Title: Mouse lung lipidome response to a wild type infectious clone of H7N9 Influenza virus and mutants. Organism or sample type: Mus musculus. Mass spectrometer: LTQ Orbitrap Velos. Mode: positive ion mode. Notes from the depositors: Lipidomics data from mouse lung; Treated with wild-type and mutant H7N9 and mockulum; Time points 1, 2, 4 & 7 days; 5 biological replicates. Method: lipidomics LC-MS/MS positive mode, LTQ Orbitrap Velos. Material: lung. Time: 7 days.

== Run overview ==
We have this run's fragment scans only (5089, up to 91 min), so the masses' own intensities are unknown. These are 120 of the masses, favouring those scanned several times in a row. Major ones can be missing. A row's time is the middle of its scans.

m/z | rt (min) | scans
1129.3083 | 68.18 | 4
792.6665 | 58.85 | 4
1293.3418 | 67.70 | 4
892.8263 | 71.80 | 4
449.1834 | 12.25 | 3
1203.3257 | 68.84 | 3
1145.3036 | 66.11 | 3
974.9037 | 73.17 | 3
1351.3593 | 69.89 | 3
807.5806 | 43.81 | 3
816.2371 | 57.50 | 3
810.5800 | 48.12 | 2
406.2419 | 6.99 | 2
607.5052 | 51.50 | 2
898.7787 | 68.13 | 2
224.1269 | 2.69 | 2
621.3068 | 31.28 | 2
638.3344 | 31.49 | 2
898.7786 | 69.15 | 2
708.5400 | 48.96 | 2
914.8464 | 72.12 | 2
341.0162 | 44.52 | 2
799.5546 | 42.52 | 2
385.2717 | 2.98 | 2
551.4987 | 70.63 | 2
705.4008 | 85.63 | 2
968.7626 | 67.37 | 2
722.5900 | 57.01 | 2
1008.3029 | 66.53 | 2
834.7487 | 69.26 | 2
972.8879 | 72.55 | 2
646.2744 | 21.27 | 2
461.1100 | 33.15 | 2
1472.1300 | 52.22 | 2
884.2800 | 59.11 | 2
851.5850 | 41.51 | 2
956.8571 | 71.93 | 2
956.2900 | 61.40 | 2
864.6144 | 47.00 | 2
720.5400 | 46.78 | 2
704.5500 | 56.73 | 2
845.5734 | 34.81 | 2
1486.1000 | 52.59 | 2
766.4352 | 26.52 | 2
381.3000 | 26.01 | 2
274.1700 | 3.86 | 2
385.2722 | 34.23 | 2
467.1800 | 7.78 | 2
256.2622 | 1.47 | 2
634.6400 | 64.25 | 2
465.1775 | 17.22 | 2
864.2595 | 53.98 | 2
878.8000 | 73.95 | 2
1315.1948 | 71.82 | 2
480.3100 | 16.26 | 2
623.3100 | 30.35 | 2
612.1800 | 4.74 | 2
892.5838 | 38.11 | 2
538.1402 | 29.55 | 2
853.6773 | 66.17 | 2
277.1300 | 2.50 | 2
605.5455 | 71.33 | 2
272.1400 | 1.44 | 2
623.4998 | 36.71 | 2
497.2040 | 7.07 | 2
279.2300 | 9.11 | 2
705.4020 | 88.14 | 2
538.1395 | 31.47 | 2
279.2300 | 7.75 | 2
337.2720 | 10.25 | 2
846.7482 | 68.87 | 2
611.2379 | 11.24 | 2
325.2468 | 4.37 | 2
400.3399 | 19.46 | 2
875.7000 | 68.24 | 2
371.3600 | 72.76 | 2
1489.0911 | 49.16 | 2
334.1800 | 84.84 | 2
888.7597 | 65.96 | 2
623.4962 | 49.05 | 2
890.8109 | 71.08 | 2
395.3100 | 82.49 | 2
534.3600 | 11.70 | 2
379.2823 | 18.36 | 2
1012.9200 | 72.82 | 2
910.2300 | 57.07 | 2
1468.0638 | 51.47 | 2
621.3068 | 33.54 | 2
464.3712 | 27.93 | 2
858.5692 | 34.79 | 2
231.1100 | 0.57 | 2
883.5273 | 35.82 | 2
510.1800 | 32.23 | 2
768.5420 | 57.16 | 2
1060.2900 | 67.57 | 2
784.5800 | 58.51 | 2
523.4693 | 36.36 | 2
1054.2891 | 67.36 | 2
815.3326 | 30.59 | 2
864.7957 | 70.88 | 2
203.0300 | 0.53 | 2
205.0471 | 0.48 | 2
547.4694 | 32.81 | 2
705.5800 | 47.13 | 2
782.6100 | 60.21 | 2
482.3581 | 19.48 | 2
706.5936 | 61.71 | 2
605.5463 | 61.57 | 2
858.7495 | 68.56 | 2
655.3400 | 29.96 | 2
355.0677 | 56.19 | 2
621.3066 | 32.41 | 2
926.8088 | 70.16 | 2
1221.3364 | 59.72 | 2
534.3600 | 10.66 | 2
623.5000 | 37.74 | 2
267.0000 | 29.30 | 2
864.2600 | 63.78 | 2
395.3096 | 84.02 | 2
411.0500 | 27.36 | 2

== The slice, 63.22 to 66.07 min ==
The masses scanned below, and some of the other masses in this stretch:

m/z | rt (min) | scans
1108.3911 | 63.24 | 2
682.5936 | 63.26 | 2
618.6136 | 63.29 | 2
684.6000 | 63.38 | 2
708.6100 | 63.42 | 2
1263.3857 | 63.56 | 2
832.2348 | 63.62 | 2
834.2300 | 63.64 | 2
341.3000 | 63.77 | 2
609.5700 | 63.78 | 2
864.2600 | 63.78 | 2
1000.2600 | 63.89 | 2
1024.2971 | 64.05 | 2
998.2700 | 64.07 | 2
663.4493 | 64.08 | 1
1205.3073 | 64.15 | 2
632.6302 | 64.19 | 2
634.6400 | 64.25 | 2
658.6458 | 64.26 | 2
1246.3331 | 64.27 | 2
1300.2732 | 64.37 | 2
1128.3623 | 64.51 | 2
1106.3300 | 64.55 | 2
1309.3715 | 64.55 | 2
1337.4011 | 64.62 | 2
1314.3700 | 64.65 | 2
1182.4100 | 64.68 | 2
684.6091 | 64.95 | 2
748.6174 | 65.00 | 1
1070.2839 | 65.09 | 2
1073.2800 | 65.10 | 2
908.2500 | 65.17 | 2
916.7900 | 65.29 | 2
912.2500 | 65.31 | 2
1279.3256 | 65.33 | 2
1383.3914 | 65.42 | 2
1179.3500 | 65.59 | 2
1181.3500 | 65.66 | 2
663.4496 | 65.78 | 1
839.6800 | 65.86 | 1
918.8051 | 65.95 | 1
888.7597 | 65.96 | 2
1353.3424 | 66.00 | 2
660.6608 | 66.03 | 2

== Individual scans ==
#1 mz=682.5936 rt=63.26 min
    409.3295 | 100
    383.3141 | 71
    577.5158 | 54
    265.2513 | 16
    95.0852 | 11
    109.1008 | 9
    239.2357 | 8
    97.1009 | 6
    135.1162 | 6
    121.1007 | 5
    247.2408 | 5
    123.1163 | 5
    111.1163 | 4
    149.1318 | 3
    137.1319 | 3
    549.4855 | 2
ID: Likely formula C41H76O6 ([M+NH4]+, ion C41H80NO6+). Likely class: Glycerolipids.
Annotated peaks: 95.0852 C7H11+ | 97.1009 C7H13+ | 109.1008 C8H13+ | 121.1007 C9H13+ | 123.1163 C9H15+ | 135.1162 C10H15+ | 239.2357 C16H31O+ | 247.2408 C18H31+ | 265.2513 C18H33O+ | 383.3141 C23H43O4+ | 409.3295 C25H45O4+ | 577.5158 C37H69O4+

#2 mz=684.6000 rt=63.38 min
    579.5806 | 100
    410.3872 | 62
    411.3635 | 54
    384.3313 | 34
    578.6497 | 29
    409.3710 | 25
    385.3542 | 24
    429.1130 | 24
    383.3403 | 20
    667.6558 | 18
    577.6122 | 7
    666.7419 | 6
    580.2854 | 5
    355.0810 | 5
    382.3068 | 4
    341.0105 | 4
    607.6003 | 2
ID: Likely siloxane background ion. A better scan would help confirm this.

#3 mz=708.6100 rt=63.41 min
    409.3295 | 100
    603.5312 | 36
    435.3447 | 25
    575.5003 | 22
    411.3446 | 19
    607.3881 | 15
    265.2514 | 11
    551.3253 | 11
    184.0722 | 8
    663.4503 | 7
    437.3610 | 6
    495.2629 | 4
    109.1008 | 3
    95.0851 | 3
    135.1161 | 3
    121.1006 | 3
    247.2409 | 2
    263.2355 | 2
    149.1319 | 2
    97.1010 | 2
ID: triacylglycerol; TG 40:2; C43H78O6; [M+NH4]+.
Annotated peaks: 265.2514 C18H33O+ | 409.3295 C25H45O4+ | 411.3446 C25H47O4+ | 435.3447 C27H47O4+ | 437.3610 C27H49O4+ | 575.5003 C37H67O4+ | 603.5312 C39H71O4+

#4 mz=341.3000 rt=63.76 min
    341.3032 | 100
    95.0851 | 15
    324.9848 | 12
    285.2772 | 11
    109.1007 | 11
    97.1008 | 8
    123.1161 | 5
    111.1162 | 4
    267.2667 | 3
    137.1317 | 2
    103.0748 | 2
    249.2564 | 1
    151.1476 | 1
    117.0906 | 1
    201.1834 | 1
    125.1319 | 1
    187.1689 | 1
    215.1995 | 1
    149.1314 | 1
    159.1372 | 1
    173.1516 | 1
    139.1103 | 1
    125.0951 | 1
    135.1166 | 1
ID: Likely formula C21H40O3 ([M+H]+, ion C21H41O3+).
Annotated peaks: 95.0851 C7H11+ | 97.1008 C7H13+ | 103.0748 C5H11O2+ | 109.1007 C8H13+ | 111.1162 C8H15+ | 117.0906 C6H13O2+ | 123.1161 C9H15+ | 125.1319 C9H17+ | 137.1317 C10H17+ | 151.1476 C11H19+ | 187.1689 C11H23O2+ | 201.1834 C12H25O2+ | 215.1995 C13H27O2+ | 249.2564 C18H33+ | 267.2667 C18H35O+ | 285.2772 C18H37O2+ | 341.3032 C21H41O3+ precursor

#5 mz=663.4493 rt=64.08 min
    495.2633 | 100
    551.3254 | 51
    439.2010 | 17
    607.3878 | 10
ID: C42H63O4P, seen as [M+H]+. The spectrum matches Tris(2,4-di-tert-butylphenyl)phosphate, CC(C)(C)c1ccc(OP(=O)(Oc2ccc(C(C)(C)C)cc2C(C)(C)C)Oc2ccc(C(C)(C)C)cc2C(C)(C)C)c(C(C)(C)C)c1 (MSI level 2). Class: Organic acids and derivatives > Organic phosphoric acids and derivatives.
Annotated peaks: 439.2010 C26H32O4P+ | 495.2633 C30H40O4P+ | 551.3254 C34H48O4P+ | 607.3878 C38H56O4P+

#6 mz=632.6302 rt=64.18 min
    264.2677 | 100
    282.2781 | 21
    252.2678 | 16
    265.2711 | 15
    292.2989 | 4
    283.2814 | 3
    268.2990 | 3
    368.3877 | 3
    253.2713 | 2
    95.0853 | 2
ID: Level 3: Cer 18:1;O2/24:0 | C42H83NO3 | [M+H-H2O]+.
Annotated peaks: 252.2678 C17H34N+ | 264.2677 C18H34N+ | 282.2781 C18H36NO+

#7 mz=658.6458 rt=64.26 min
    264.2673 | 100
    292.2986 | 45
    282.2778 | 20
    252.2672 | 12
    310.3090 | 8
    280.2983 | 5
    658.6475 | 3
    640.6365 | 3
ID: [M+H-H2O]+ of Cer 44:2;O2, C44H85NO3 (rule-based lipid annotation).
Annotated peaks: 252.2672 C17H34N+ | 264.2673 C18H34N+ | 280.2983 C19H38N+ | 282.2778 C18H36NO+ | 292.2986 C20H38N+ | 310.3090 C20H40NO+ | 658.6475 C44H84NO2+ precursor

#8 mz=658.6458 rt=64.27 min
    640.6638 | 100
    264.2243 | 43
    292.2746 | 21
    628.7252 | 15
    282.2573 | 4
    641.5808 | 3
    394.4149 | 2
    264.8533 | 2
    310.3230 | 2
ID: The ion is C44H84NO2+. A better scan would help confirm this. Some main peaks are unassigned, so the spectrum may be mixed.

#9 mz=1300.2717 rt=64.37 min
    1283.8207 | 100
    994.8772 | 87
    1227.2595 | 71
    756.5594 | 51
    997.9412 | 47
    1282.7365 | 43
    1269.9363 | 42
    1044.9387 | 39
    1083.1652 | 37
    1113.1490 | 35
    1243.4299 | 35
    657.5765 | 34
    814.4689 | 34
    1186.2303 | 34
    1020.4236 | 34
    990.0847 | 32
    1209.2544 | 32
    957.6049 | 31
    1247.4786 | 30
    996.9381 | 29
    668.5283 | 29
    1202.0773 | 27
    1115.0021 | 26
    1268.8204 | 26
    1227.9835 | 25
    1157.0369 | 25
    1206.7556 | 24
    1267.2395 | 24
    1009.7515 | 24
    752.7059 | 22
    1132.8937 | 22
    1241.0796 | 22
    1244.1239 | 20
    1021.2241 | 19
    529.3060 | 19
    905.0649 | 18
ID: Best ion formula, uncertain: C84H167N2O6+. This ion alone may not settle the call.

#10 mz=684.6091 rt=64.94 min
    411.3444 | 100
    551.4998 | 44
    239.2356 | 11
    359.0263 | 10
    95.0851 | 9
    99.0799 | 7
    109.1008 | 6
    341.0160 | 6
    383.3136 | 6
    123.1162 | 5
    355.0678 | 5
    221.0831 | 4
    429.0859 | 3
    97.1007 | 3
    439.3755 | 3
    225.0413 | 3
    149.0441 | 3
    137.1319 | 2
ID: triacylglycerol; TG 38:0; C41H78O6; [M+NH4]+.
Annotated peaks: 95.0851 C7H11+ | 99.0799 C6H11O+ | 109.1008 C8H13+ | 123.1162 C9H15+ | 239.2356 C16H31O+ | 383.3136 C23H43O4+ | 411.3444 C25H47O4+ | 551.4998 C35H67O4+

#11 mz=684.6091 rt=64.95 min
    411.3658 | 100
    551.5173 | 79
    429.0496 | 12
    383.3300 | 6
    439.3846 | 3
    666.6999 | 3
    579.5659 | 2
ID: The ion is C41H82NO6+. A better scan would help confirm this.

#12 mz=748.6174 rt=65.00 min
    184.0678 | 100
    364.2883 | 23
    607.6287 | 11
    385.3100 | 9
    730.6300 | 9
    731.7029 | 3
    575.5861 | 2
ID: The ion is C42H87NO7P+. Some main peaks are unassigned, so the spectrum may be mixed.

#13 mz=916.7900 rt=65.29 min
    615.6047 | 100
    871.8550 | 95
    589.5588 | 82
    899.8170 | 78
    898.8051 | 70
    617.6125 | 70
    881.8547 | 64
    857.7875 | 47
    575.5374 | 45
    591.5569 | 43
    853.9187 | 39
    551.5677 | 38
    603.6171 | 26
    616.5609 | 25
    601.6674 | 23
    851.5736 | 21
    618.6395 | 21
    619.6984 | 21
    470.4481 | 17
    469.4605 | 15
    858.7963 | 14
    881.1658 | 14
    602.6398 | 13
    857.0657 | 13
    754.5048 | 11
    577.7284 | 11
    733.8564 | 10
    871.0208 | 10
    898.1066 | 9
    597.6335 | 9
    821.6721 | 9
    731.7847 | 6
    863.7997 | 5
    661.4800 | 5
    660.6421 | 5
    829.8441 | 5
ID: Best ion formula, uncertain: C57H106NO7+.

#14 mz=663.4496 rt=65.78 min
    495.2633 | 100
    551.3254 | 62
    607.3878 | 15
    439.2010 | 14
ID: Likely Tris(2,4-di-tert-butylphenyl)phosphate, CC(C)(C)c1ccc(OP(=O)(Oc2ccc(C(C)(C)C)cc2C(C)(C)C)Oc2ccc(C(C)(C)C)cc2C(C)(C)C)c(C(C)(C)C)c1 (C42H63O4P, [M+H]+).
Possible structures for C42H63O4P [M+H]+ (probability): Tris(2,4-di-tert-butylphenyl)phosphate, CC(C)(C)c1ccc(OP(=O)(Oc2ccc(C(C)(C)C)cc2C(C)(C)C)Oc2ccc(C(C)(C)C)cc2C(C)(C)C)c(C(C)(C)C)c1, p=0.80 | tris(3,5-ditert-butylphenyl) phosphate, CC(C)(C)c1cc(OP(=O)(Oc2cc(C(C)(C)C)cc(C(C)(C)C)c2)Oc2cc(C(C)(C)C)cc(C(C)(C)C)c2)cc(C(C)(C)C)c1, p=0.04 | other, p=0.16
Annotated peaks: 439.2010 C26H32O4P+ | 495.2633 C30H40O4P+ | 551.3254 C34H48O4P+ | 607.3878 C38H56O4P+

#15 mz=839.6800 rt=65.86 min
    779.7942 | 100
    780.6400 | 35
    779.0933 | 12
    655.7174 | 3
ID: Best ion formula, uncertain: C47H95N2NaO6P+. What was isolated is the M+2 isotope of that ion.

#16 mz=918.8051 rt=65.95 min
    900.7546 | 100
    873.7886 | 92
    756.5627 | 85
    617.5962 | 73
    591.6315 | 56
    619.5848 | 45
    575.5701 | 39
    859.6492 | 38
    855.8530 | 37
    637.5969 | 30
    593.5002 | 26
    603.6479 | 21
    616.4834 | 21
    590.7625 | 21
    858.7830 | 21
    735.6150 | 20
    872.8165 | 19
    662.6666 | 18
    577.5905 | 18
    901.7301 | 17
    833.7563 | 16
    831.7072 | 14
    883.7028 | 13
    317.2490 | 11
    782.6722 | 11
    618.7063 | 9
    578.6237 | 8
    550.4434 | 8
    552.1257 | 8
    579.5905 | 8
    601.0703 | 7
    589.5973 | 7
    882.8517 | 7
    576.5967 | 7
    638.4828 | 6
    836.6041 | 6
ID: Mass differences fit CH3NO to 873.7886, C2H4O2 to 858.7830. Formula: undetermined. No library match.

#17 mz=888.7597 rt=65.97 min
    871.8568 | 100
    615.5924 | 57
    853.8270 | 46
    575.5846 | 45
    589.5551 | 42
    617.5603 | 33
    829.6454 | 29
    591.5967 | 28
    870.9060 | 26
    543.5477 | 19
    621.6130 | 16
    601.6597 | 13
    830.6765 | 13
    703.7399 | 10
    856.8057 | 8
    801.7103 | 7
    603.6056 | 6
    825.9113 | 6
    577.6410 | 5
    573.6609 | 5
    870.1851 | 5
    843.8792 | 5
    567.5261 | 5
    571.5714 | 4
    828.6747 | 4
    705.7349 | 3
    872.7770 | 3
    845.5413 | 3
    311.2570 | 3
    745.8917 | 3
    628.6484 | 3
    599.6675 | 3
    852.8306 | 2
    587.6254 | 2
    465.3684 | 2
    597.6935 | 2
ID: Best ion formula, uncertain: C53H103NNaO7+. This ion alone may not settle the call.

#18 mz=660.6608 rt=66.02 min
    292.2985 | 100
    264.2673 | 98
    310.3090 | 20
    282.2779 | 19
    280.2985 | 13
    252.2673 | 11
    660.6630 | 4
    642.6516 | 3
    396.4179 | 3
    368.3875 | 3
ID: Level 3: Cer 44:1;O2 | C44H87NO3 | [M+H-H2O]+.
Annotated peaks: 252.2673 C17H34N+ | 264.2673 C18H34N+ | 280.2985 C19H38N+ | 282.2779 C18H36NO+ | 292.2985 C20H38N+ | 310.3090 C20H40NO+ | 660.6630 C44H86NO2+ precursor

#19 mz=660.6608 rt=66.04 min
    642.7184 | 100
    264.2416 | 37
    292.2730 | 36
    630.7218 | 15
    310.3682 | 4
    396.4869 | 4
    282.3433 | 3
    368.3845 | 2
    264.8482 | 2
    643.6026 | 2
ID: The ion is C44H86NO2+. A better scan would help confirm this. Some main peaks are unassigned, so the spectrum may be mixed.

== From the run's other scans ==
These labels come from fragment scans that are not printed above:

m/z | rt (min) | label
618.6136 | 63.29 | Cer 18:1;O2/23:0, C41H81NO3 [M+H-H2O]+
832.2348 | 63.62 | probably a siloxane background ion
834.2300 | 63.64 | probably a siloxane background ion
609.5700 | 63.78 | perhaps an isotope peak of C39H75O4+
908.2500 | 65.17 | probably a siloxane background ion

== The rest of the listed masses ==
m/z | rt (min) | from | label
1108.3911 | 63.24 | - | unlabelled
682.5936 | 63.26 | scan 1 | probably C41H76O6 [M+NH4]+
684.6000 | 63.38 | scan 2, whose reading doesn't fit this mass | unlabelled
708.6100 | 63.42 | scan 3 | TG 40:2, C43H78O6 [M+NH4]+
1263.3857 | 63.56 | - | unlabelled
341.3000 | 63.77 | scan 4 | probably C21H40O3 [M+H]+
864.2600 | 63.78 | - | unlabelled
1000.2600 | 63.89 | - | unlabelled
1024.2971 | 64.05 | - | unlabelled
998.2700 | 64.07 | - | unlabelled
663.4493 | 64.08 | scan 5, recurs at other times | putatively Tris(2,4-di-tert-butylphenyl)phosphate, C42H63O4P [M+H]+, usually a lab contaminant (perhaps background, or a peak's tail)
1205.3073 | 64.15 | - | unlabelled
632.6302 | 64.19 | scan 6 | Cer 18:1;O2/24:0, C42H83NO3 [M+H-H2O]+
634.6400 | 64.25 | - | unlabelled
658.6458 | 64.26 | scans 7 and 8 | Cer 44:2;O2, C44H85NO3 [M+H-H2O]+
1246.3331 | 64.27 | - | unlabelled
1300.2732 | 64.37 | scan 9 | tentatively C84H167N2O6+
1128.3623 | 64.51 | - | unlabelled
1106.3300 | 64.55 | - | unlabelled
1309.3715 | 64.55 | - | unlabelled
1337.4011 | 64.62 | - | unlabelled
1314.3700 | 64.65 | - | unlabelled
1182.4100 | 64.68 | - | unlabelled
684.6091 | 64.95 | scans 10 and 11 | TG 38:0, C41H78O6 [M+NH4]+
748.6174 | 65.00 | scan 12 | probably C42H87NO7P+ (the spectrum may be mixed)
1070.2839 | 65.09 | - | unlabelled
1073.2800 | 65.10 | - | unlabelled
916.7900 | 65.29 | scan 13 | tentatively C57H106NO7+
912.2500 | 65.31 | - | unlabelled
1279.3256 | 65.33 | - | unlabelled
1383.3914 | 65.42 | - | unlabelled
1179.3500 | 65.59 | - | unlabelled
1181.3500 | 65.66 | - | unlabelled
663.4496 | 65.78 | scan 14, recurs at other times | likely Tris(2,4-di-tert-butylphenyl)phosphate, C42H63O4P [M+H]+, usually a lab contaminant (perhaps background, or a peak's tail)
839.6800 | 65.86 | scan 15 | perhaps an isotope peak of C47H95N2NaO6P+
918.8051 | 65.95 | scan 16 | unlabelled
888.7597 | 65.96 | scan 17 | tentatively C53H103NNaO7+
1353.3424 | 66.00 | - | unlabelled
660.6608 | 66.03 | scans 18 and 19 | Cer 44:1;O2, C44H87NO3 [M+H-H2O]+